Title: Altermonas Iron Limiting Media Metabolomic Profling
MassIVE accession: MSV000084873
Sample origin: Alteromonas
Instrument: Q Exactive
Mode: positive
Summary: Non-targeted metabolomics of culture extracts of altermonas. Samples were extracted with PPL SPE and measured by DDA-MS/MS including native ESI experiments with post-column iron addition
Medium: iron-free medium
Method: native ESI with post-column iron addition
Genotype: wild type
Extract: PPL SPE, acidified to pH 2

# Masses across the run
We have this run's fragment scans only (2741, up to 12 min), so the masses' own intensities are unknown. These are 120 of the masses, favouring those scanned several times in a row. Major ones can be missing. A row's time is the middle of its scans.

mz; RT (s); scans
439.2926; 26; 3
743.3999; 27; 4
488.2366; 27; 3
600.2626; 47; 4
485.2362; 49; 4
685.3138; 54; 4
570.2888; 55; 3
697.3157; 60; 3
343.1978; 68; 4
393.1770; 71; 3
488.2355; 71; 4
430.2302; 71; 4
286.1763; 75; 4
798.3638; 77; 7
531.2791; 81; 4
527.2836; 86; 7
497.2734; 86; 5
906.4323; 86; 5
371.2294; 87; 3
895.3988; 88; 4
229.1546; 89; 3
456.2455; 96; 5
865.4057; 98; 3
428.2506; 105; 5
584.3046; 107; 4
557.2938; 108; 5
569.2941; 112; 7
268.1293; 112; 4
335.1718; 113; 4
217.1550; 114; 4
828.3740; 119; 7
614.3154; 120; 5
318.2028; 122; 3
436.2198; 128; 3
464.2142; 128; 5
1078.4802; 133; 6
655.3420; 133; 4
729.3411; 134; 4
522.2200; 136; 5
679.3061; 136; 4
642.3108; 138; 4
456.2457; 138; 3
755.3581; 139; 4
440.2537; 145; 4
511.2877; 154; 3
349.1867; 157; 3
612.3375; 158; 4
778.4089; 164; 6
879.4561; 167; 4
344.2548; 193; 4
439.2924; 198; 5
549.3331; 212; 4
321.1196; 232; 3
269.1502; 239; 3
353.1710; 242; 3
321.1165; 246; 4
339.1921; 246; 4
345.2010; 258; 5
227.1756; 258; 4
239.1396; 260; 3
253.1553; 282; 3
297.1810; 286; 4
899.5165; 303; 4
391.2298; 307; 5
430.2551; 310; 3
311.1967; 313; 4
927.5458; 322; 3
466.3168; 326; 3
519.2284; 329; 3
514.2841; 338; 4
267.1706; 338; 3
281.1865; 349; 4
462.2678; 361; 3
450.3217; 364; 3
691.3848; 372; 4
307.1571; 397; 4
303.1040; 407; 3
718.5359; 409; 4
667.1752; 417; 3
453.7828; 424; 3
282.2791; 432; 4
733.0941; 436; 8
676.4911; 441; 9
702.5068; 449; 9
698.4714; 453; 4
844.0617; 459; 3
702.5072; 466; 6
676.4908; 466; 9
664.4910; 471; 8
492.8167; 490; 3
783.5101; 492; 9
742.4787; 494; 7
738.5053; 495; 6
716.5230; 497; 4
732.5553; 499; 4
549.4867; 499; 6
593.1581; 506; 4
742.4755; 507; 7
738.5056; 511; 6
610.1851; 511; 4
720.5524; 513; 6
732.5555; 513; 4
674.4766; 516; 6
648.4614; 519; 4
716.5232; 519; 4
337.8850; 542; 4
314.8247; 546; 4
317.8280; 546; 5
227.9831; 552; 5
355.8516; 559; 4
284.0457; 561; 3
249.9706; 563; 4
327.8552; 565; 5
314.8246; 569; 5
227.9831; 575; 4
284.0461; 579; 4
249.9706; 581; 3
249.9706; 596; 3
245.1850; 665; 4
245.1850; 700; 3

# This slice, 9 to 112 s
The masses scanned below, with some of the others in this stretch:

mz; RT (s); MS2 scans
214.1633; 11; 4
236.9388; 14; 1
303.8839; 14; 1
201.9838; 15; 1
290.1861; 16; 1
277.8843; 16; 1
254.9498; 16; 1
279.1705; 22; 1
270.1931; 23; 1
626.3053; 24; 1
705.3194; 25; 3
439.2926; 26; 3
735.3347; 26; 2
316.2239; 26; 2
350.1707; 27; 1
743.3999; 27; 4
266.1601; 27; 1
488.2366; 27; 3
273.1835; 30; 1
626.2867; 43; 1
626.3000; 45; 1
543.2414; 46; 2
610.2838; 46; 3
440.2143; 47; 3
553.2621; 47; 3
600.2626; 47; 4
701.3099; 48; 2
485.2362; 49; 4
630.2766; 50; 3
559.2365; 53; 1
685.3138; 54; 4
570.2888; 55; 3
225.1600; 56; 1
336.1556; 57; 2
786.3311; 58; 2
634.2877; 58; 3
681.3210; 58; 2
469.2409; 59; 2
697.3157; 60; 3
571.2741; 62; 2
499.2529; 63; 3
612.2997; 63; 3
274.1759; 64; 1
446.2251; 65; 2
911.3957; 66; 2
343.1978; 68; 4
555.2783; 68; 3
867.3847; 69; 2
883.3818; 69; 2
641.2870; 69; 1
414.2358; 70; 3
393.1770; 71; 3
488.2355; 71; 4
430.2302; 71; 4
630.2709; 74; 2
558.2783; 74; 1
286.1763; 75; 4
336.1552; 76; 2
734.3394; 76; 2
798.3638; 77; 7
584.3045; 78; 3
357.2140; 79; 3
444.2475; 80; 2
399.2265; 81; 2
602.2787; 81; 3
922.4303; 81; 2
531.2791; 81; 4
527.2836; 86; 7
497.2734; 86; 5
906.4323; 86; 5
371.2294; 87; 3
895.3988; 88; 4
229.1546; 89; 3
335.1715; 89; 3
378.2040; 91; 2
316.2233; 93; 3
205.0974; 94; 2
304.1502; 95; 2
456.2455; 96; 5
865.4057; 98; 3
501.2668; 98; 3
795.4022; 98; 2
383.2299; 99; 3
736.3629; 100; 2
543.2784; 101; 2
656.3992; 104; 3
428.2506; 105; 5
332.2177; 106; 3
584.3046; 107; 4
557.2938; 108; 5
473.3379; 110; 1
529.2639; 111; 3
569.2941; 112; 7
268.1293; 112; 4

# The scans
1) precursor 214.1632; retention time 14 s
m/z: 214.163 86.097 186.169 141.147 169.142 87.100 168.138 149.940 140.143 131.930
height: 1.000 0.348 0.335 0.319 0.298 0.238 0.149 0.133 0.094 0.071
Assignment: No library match. No formula scored well. Neutral losses: CO to 186.169, CH3NO to 169.142. Small ions: 140.143 C9H18N+, 86.097 C5H12N+.

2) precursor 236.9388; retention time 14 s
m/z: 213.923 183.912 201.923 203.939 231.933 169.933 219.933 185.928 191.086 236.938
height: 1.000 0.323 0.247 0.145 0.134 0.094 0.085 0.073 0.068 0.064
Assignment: Likely inorganic or metal-containing ion. Confidence 0.80.

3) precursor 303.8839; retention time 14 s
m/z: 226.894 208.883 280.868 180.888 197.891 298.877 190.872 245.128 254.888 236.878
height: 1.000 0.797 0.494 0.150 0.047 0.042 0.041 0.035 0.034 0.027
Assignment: Likely inorganic or metal-containing ion. Confidence 0.80.

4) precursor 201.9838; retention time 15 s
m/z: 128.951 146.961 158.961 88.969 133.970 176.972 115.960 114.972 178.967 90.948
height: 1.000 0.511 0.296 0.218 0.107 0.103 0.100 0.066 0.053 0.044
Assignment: Likely inorganic or metal-containing ion. Confidence 0.80.

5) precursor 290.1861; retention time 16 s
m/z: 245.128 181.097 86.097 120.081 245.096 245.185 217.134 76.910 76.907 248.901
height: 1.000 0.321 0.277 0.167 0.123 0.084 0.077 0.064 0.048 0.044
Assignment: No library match. Formula candidates: C16H24N3O2+, score 0.62. If right, neutral C16H23N3O2, [M+H]+. Assuming C16H24N3O2+: fragments: 245.128 C14H17N2O2+, 217.134 C13H17N2O+, 181.097 C9H13N2O2+, 120.081 C8H10N+, 86.097 C5H12N+. Neutral losses: C2H7N to 245.128.

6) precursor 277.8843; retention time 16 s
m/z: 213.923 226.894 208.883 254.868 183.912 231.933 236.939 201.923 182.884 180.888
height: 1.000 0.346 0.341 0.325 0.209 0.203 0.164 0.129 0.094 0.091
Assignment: Likely inorganic or metal-containing ion. Confidence 0.80.

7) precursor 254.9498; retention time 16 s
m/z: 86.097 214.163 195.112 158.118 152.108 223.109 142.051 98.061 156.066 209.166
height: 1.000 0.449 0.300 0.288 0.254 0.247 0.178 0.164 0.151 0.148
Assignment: Likely inorganic or metal-containing ion. A better scan would help confirm this. Confidence 0.76.

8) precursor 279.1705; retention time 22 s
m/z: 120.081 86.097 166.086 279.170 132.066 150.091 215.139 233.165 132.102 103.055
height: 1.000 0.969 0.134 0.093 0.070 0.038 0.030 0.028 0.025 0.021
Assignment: [M+H]+ of C15H22N2O3; probably H-Leu-Phe-OH, CC(C)CC(N)C(=O)NC(Cc1ccccc1)C(=O)O or a near isomer. Confidence 0.74. Likely class: Carboxylic acids and derivatives.
Possible structures for C15H22N2O3 [M+H]+ (probability): H-Leu-Phe-OH, CC(C)CC(N)C(=O)NC(Cc1ccccc1)C(=O)O: 0.26; H-Ile-Phe, CCC(C)C(N)C(=O)NC(Cc1ccccc1)C(=O)O: 0.06; not listed: 0.68
Peak assignments: m/z 279.170 precursor; m/z 166.086 C9H12NO2+; m/z 132.066 C5H10NO3+; m/z 120.081 C8H10N+; m/z 86.097 C5H12N+

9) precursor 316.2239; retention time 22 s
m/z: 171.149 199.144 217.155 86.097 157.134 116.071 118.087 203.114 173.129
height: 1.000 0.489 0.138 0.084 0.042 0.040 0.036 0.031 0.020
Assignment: Tentatively CC(C)C(N)C(=O)NC(C(=O)NC(C(=O)O)C(C)C)C(C)C or a related isomer (C15H29N3O4, [M+H]+). Confidence 0.51.
Possible structures for C15H29N3O4 [M+H]+ (probability): CC(C)C(N)C(=O)NC(C(=O)NC(C(=O)O)C(C)C)C(C)C: 0.42; not listed: 0.58
Peak assignments: m/z 217.155 C10H21N2O3+ (C5H9NO lost); m/z 199.144 C10H19N2O2+; m/z 171.149 C9H19N2O+; m/z 157.134 C8H17N2O+; m/z 86.097 C5H12N+

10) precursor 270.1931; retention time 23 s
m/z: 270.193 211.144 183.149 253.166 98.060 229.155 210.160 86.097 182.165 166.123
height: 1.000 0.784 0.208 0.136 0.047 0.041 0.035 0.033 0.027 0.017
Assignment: Tentatively cyclo(L-Leu-Arg), CC(C)CC1NC(=O)C(CCCNC(=N)N)NC1=O or a related isomer (C12H23N5O2, [M+H]+). Confidence 0.51. Likely class: Carboxylic acids and derivatives.
Possible structures for C12H23N5O2 [M+H]+ (probability): cyclo(L-Leu-Arg), CC(C)CC1NC(=O)C(CCCNC(=N)N)NC1=O: 0.36; CCC(C)C1NC(=O)C(CCCNC(=N)N)NC1=O (in silico): 0.08; not listed: 0.56
Peak assignments: m/z 270.193 precursor; m/z 253.166 C12H21N4O2+ (NH3 lost); m/z 211.144 C11H19N2O2+ (CH5N3 lost); m/z 210.160 C11H20N3O+ (CH4N2O lost); m/z 183.149 C10H19N2O+ (C2H5N3O lost); m/z 98.060 C5H8NO+; m/z 86.097 C5H12N+

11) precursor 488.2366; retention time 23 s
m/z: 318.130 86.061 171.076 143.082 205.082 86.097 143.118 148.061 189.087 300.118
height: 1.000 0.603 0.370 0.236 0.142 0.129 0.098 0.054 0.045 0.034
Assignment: Tentatively CC(C)CC(NC(=O)CN)C(=O)N1CC(O)CC1C(=O)NCC(=O)NC(CCC(=O)O)C(=O)O or a related isomer (C20H33N5O9, [M+H]+). Confidence 0.52. Likely class: Carboxylic acids and derivatives.
Possible structures for C20H33N5O9 [M+H]+ (probability): CC(C)CC(NC(=O)CN)C(=O)N1CC(O)CC1C(=O)NCC(=O)NC(CCC(=O)O)C(=O)O: 0.41; CCC(C)C(NC(=O)CN)C(=O)N1CC(O)CC1C(=O)NCC(=O)NC(CCC(=O)O)C(=O)O (in silico): 0.04; not listed: 0.55
Peak assignments: m/z 318.130 C12H20N3O7+; m/z 205.082 C7H13N2O5+; m/z 189.087 C7H13N2O4+; m/z 171.076 C7H11N2O3+; m/z 148.061 C5H10NO4+; m/z 143.118 C7H15N2O+; m/z 143.082 C6H11N2O2+; m/z 86.097 C5H12N+; m/z 86.061 C4H8NO+

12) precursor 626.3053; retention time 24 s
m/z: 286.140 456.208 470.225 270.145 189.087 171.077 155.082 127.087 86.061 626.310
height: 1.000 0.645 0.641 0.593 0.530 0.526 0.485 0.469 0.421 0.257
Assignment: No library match. No formula scored well. Small ions: 171.077 C7H11N2O3+, 155.082 C7H11N2O2+, 127.087 C6H11N2O+, 86.061 C4H8NO+.

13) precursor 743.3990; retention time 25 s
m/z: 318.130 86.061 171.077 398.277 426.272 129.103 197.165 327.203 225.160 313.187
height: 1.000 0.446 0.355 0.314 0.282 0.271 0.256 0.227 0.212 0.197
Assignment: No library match. No formula scored well. Small ions: 171.077 C7H11N2O3+, 129.103 C6H13N2O+, 86.061 C4H8NO+.

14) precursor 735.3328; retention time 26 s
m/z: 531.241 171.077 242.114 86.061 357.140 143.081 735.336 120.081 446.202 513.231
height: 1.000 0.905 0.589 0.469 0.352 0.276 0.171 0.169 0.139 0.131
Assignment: Likely formula C32H46N8O12 ([M+H]+, ion C32H47N8O12+). Confidence 0.80.
Possible structures for C32H46N8O12 [M+H]+ (probability): CC(NC(=O)CNC(=O)C1CC(O)CN1C(=O)C(Cc1ccccc1)NC(=O)CN)C(=O)NC(CC(=O)O)C(=O)NCC(=O)NC(C(=O)O)C(C)C (in silico): 0.14; not listed: 0.86
Peak assignments: m/z 735.336 precursor; m/z 531.241 C21H35N6O10+; m/z 513.231 C21H33N6O9+; m/z 242.114 C10H16N3O4+; m/z 171.077 C7H11N2O3+; m/z 143.081 C6H11N2O2+; m/z 120.081 C8H10N+; m/z 86.061 C4H8NO+

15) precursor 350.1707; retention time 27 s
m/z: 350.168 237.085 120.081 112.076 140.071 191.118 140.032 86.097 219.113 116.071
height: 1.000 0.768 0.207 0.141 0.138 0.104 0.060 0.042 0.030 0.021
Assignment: Best ion formula, uncertain: C15H25N3NaO5+. This ion alone may not settle the call. Confidence 0.85.
Peak assignments: m/z 350.168 precursor; m/z 237.085 C9H14N2NaO4+; m/z 191.118 C11H15N2O+; m/z 140.071 C7H10NO2+; m/z 140.032 C4H7NNaO3+; m/z 120.081 C8H10N+; m/z 112.076 C6H10NO+; m/z 86.097 C5H12N+

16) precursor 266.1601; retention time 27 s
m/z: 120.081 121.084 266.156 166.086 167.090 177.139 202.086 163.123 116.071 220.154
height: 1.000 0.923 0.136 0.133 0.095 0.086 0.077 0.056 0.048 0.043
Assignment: Best ion formula, uncertain: C11H24NO6+. The call may need more than this one scan. Confidence 0.67.
Peak assignments: m/z 220.154 C10H22NO4+ (CH2O2 lost); m/z 166.086 C9H12NO2+

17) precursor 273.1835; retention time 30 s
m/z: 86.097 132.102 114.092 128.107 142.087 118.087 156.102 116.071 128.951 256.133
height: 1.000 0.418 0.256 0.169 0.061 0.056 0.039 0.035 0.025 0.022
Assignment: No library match. No formula scored well. Small ions: 86.097 C5H12N+.

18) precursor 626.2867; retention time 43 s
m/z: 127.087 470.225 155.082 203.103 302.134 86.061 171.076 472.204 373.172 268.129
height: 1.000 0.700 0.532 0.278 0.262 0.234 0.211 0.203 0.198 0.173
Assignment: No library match. Formula candidates: C36H40N3O7+, score 0.10. Small ions: 171.076 C7H11N2O3+, 155.082 C7H11N2O2+, 127.087 C6H11N2O+, 86.061 C4H8NO+.

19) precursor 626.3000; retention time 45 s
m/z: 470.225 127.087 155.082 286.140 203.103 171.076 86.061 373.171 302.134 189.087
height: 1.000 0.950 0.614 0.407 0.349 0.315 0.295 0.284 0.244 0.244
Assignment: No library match. No formula scored well. Small ions: 171.076 C7H11N2O3+, 155.082 C7H11N2O2+, 127.087 C6H11N2O+, 86.061 C4H8NO+.

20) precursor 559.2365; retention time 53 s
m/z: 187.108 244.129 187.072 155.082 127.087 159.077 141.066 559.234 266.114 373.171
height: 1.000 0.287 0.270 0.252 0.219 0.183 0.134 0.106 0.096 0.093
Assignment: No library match. No formula scored well. Small ions: 159.077 C6H11N2O3+, 155.082 C7H11N2O2+, 141.066 C6H9N2O2+, 127.087 C6H11N2O+.

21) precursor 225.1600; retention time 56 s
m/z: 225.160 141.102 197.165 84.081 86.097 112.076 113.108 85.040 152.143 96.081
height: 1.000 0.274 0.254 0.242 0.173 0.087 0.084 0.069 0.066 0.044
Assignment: Likely formula C12H20N2O2 ([M+H]+, ion C12H21N2O2+). Confidence 0.76.
Peak assignments: m/z 225.160 precursor; m/z 197.165 C11H21N2O+ (CO lost); m/z 152.143 C10H18N+ (C2H3NO2 lost); m/z 141.102 C7H13N2O+ (C5H8O lost); m/z 113.108 C6H13N2+; m/z 112.076 C6H10NO+; m/z 96.081 C6H10N+; m/z 86.097 C5H12N+; m/z 85.040 C3H5N2O+; m/z 84.081 C5H10N+

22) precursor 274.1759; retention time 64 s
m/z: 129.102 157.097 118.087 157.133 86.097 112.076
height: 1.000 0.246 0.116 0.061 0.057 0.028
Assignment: Tentatively Gly-Val-Val, CC(C)C(NC(=O)C(NC(=O)CN)C(C)C)C(=O)O or a related isomer (C12H23N3O4, [M+H]+). Confidence 0.62.
Peak assignments: m/z 157.133 C8H17N2O+; m/z 157.097 C7H13N2O2+; m/z 129.102 C6H13N2O+; m/z 118.087 C5H12NO2+; m/z 86.097 C5H12N+

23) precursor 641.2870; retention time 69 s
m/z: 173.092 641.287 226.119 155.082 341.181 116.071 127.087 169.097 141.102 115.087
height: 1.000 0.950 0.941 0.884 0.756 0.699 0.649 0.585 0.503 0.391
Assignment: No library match. No formula scored well. Small ions: 173.092 C7H13N2O3+, 169.097 C8H13N2O2+, 155.082 C7H11N2O2+, 127.087 C6H11N2O+, 116.071 C5H10NO2+, 115.087 C5H11N2O+.

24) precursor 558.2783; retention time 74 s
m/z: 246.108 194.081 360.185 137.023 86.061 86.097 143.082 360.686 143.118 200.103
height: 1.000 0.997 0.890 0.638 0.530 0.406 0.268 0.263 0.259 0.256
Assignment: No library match. No formula scored well. Small ions: 143.118 C7H15N2O+, 143.082 C6H11N2O2+, 86.097 C5H12N+, 86.061 C4H8NO+.

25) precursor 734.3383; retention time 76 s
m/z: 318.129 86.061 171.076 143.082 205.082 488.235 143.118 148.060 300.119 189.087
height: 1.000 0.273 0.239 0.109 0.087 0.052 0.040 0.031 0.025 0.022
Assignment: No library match. No formula scored well. Small ions: 171.076 C7H11N2O3+, 143.082 C6H11N2O2+, 86.061 C4H8NO+.

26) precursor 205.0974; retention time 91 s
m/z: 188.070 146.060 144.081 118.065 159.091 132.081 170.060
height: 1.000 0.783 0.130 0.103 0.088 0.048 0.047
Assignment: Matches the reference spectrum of Tryptophan. Formula C11H12N2O2, ion [M+H]+, structure NC(Cc1c[nH]c2ccccc12)C(=O)O. Alternative with the same formula: O=C(O)CNCc1c[nH]c2ccccc12. Compound class: Organoheterocyclic compounds > Indoles and derivatives.
Peak assignments: m/z 188.070 C11H10NO2+ (NH3 lost); m/z 170.060 C11H8NO+ (H2O + NH3 lost); m/z 159.091 C10H11N2+ (CH2O2 lost); m/z 146.060 C9H8NO+ (C2H5NO lost); m/z 144.081 C10H10N+ (CH3NO2 lost); m/z 132.081 C9H10N+ (C2H3NO2 lost); m/z 118.065 C8H8N+ (C3H5NO2 lost)

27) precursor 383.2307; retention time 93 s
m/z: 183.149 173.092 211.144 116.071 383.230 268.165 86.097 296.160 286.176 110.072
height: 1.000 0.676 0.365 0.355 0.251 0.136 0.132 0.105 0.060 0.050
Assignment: Likely formula C18H30N4O5 ([M+H]+, ion C18H31N4O5+). Confidence 1.00. Likely class: Polypeptides.
Possible structures for C18H30N4O5 [M+H]+ (probability): CC(C)CC(NC(=O)C1CCCN1)C(=O)NCC(=O)N1CCCC1C(=O)O (in silico): 0.11; CCC(C)C(NC(=O)C1CCCN1)C(=O)NCC(=O)N1CCCC1C(=O)O (in silico): 0.06; not listed: 0.83
Peak assignments: m/z 383.230 precursor; m/z 296.160 C14H22N3O4+ (C4H9NO lost); m/z 286.176 C13H24N3O4+ (C5H7NO lost); m/z 268.165 C13H22N3O3+; m/z 211.144 C11H19N2O2+; m/z 183.149 C10H19N2O+; m/z 173.092 C7H13N2O3+; m/z 116.071 C5H10NO2+; m/z 110.072 C5H8N3+; m/z 86.097 C5H12N+

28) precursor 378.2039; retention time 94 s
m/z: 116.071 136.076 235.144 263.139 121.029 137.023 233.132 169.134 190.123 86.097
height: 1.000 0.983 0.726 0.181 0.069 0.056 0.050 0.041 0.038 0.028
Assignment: Likely formula C19H27N3O5 ([M+H]+, ion C19H28N3O5+). Confidence 0.97. Likely class: Carboxylic acids and derivatives.
Possible structures for C19H27N3O5 [M+H]+ (probability): Val-Tyr-Pro, CC(C)C(N)C(=O)NC(Cc1ccc(O)cc1)C(=O)N1CCCC1C(=O)O: 0.27; Tyr-Val-Pro, CC(C)C(NC(=O)C(N)Cc1ccc(O)cc1)C(=O)N1CCCC1C(=O)O: 0.20; not listed: 0.53
Peak assignments: m/z 263.139 C14H19N2O3+; m/z 235.144 C13H19N2O2+; m/z 233.132 C18H17+; m/z 169.134 C9H17N2O+; m/z 137.023 C7H5O3+; m/z 136.076 C8H10NO+; m/z 121.029 C7H5O2+; m/z 116.071 C5H10NO2+

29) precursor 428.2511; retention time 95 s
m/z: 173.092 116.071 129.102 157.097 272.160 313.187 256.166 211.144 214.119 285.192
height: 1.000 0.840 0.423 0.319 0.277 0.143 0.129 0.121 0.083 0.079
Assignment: Likely formula C19H33N5O6 ([M+H]+, ion C19H34N5O6+). Confidence 0.99.
Possible structures for C19H33N5O6 [M+H]+ (probability): CC(C)C(NC(=O)CN)C(=O)NC(C(=O)NCC(=O)N1CCCC1C(=O)O)C(C)C (in silico): 0.13; CC(C)C(N)C(=O)NCC(=O)NC(C(=O)NCC(=O)N1CCCC1C(=O)O)C(C)C (in silico): 0.08; not listed: 0.79
Peak assignments: m/z 313.187 C14H25N4O4+; m/z 285.192 C13H25N4O3+; m/z 272.160 C12H22N3O4+; m/z 256.166 C12H22N3O3+; m/z 214.119 C9H16N3O3+; m/z 211.144 C11H19N2O2+; m/z 173.092 C7H13N2O3+; m/z 157.097 C7H13N2O2+; m/z 129.102 C6H13N2O+; m/z 116.071 C5H10NO2+

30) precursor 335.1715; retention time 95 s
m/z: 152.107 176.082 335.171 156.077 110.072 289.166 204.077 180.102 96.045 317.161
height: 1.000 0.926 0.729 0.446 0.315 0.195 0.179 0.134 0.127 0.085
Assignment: Composition C16H23N4O4+; not identified further. Confidence 0.99.
Peak assignments: m/z 335.171 precursor; m/z 317.161 C16H21N4O3+ (H2O lost); m/z 289.166 C15H21N4O2+ (CH2O2 lost); m/z 204.077 C10H10N3O2+; m/z 180.102 C10H14NO2+; m/z 176.082 C9H10N3O+; m/z 156.077 C6H10N3O2+; m/z 152.107 C9H14NO+; m/z 110.072 C5H8N3+; m/z 96.045 C5H6NO+

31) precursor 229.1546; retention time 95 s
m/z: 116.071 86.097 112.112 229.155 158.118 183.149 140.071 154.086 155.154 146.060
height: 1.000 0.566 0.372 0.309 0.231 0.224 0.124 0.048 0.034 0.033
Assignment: Best ion formula, uncertain: C11H21N2O3+. Confidence 0.89.
Peak assignments: m/z 229.155 precursor; m/z 183.149 C10H19N2O+ (CH2O2 lost); m/z 158.118 C8H16NO2+ (C3H5NO lost); m/z 154.086 C8H12NO2+ (C3H9NO lost); m/z 140.071 C7H10NO2+ (C4H11NO lost); m/z 116.071 C5H10NO2+; m/z 112.112 C7H14N+; m/z 86.097 C5H12N+

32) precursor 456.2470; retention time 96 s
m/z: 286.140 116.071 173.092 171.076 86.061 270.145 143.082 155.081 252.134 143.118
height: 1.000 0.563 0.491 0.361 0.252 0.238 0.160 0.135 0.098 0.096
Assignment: Likely formula C20H33N5O7 ([M+H]+, ion C20H34N5O7+). Confidence 0.98. Likely class: Carboxylic acids and derivatives.
Peak assignments: m/z 286.140 C12H20N3O5+; m/z 270.145 C12H20N3O4+; m/z 252.134 C12H18N3O3+; m/z 173.092 C7H13N2O3+; m/z 171.076 C7H11N2O3+; m/z 155.081 C7H11N2O2+; m/z 143.118 C7H15N2O+; m/z 143.082 C6H11N2O2+; m/z 116.071 C5H10NO2+; m/z 86.061 C4H8NO+

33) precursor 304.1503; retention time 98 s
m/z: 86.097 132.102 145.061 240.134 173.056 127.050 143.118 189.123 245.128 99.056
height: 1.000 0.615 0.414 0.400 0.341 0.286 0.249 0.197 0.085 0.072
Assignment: Likely formula C12H21N3O6 ([M+H]+, ion C12H22N3O6+). Confidence 1.00.
Possible structures for C12H21N3O6 [M+H]+ (probability): Asp-Gly-Leu, CC(C)CC(NC(=O)CNC(=O)C(N)CC(=O)O)C(=O)O: 0.17; Asp-Gly-Ile, CCC(C)C(NC(=O)CNC(=O)C(N)CC(=O)O)C(=O)O: 0.09; not listed: 0.74
Peak assignments: m/z 240.134 C11H18N3O3+ (CH2O2 + H2O lost); m/z 189.123 C8H17N2O3+; m/z 173.056 C6H9N2O4+; m/z 145.061 C5H9N2O3+; m/z 143.118 C7H15N2O+; m/z 132.102 C6H14NO2+; m/z 127.050 C5H7N2O2+; m/z 99.056 C4H7N2O+; m/z 86.097 C5H12N+

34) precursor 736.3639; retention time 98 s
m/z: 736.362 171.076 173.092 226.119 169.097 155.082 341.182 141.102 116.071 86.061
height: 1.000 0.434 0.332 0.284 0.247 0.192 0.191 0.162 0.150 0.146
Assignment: Likely formula C32H49N9O11 ([M+H]+, ion C32H50N9O11+). Confidence 0.93. Likely class: Polypeptides.
Peak assignments: m/z 736.362 precursor; m/z 226.119 C10H16N3O3+; m/z 173.092 C7H13N2O3+; m/z 171.076 C7H11N2O3+; m/z 169.097 C8H13N2O2+; m/z 155.082 C7H11N2O2+; m/z 141.102 C7H13N2O+; m/z 116.071 C5H10NO2+; m/z 86.061 C4H8NO+

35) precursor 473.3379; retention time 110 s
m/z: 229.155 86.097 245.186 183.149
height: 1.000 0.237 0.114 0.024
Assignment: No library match. Formula candidates: C28H45N2O4+, score 0.78. Assuming C28H45N2O4+: fragment formulas: 245.186 C12H25N2O3+, 229.155 C11H21N2O3+, 86.097 C5H12N+.

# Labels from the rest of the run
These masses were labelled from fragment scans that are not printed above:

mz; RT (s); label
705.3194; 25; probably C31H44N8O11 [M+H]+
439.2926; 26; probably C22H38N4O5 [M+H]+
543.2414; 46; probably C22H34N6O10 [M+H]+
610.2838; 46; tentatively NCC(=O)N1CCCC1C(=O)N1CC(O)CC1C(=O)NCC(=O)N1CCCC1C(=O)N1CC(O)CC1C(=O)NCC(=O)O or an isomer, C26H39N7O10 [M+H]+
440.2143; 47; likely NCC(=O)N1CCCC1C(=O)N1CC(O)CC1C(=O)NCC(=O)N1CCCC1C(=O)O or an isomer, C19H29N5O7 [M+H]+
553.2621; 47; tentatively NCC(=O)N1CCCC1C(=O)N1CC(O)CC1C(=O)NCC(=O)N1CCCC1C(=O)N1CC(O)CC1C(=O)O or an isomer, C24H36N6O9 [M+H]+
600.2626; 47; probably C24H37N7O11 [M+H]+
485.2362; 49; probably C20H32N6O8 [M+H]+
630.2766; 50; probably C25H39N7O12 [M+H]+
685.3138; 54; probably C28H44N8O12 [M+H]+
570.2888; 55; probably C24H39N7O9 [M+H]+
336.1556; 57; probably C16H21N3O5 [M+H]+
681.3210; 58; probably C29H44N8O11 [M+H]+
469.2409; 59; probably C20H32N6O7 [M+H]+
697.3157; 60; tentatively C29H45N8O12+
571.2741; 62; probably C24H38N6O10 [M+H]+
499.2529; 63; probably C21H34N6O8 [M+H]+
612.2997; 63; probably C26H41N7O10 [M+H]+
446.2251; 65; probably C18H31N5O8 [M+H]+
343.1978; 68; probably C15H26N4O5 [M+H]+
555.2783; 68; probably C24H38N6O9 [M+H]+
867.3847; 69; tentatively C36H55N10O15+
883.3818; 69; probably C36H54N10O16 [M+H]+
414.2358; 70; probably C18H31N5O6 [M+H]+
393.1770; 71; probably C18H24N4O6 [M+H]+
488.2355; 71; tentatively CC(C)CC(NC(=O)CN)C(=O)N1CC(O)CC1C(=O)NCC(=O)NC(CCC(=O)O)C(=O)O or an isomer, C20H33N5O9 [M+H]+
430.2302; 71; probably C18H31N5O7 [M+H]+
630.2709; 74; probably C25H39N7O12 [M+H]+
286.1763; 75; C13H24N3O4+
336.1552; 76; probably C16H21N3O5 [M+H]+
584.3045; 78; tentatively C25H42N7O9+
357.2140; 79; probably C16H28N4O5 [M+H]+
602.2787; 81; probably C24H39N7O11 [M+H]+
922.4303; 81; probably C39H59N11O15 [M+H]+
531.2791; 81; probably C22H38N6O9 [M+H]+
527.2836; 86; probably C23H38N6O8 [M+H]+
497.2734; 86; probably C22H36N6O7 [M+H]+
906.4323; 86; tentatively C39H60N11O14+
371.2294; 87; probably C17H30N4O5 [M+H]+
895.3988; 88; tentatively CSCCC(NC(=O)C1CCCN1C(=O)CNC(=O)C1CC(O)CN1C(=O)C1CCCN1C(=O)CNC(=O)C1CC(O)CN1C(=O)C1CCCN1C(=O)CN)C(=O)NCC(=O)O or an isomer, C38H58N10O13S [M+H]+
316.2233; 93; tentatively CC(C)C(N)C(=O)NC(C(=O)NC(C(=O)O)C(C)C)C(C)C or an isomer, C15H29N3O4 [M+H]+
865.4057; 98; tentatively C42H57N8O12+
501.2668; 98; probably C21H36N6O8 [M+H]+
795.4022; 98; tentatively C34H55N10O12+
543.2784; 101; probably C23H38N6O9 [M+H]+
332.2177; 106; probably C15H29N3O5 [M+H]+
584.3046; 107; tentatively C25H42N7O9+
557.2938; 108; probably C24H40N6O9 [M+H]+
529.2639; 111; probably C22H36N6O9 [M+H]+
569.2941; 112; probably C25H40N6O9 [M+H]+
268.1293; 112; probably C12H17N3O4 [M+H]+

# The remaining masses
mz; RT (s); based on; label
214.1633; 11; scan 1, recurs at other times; not assigned (perhaps background, or a peak's tail)
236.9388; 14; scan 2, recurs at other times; probably an inorganic or metal-containing ion (perhaps background, or a peak's tail)
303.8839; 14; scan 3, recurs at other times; probably an inorganic or metal-containing ion (perhaps background, or a peak's tail)
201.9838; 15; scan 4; probably an inorganic or metal-containing ion
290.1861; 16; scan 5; not assigned
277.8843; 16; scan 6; probably an inorganic or metal-containing ion
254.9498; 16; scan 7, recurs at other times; probably an inorganic or metal-containing ion (perhaps background, or a peak's tail)
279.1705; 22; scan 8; likely H-Leu-Phe-OH or an isomer, C15H22N2O3 [M+H]+
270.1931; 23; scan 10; tentatively cyclo(L-Leu-Arg) or an isomer, C12H23N5O2 [M+H]+
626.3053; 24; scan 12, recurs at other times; not assigned (perhaps background, or a peak's tail)
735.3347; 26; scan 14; probably C32H46N8O12 [M+H]+
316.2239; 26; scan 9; tentatively CC(C)C(N)C(=O)NC(C(=O)NC(C(=O)O)C(C)C)C(C)C or an isomer, C15H29N3O4 [M+H]+
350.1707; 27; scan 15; tentatively C15H25N3NaO5+
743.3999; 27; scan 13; not assigned
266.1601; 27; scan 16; tentatively C11H24NO6+
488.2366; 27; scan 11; tentatively CC(C)CC(NC(=O)CN)C(=O)N1CC(O)CC1C(=O)NCC(=O)NC(CCC(=O)O)C(=O)O or an isomer, C20H33N5O9 [M+H]+
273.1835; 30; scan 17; not assigned
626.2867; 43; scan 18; not assigned
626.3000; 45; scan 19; not assigned
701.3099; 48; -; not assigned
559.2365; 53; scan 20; not assigned
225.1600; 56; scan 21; probably C12H20N2O2 [M+H]+
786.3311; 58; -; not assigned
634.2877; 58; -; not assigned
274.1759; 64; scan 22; tentatively Gly-Val-Val or an isomer, C12H23N3O4 [M+H]+
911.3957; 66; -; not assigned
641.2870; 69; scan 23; not assigned
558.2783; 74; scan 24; not assigned
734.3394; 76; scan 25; not assigned
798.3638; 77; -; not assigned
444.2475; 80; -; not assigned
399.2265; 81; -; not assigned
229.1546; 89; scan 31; tentatively C11H21N2O3+
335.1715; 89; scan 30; C16H23N4O4+
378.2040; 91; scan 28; probably C19H27N3O5 [M+H]+
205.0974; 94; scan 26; putatively Tryptophan or an isomer, C11H12N2O2 [M+H]+
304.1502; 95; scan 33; probably C12H21N3O6 [M+H]+
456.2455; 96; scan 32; probably C20H33N5O7 [M+H]+
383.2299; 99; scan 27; probably C18H30N4O5 [M+H]+
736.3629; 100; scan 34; probably C32H49N9O11 [M+H]+
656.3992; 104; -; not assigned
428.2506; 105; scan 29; probably C19H33N5O6 [M+H]+
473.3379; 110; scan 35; not assigned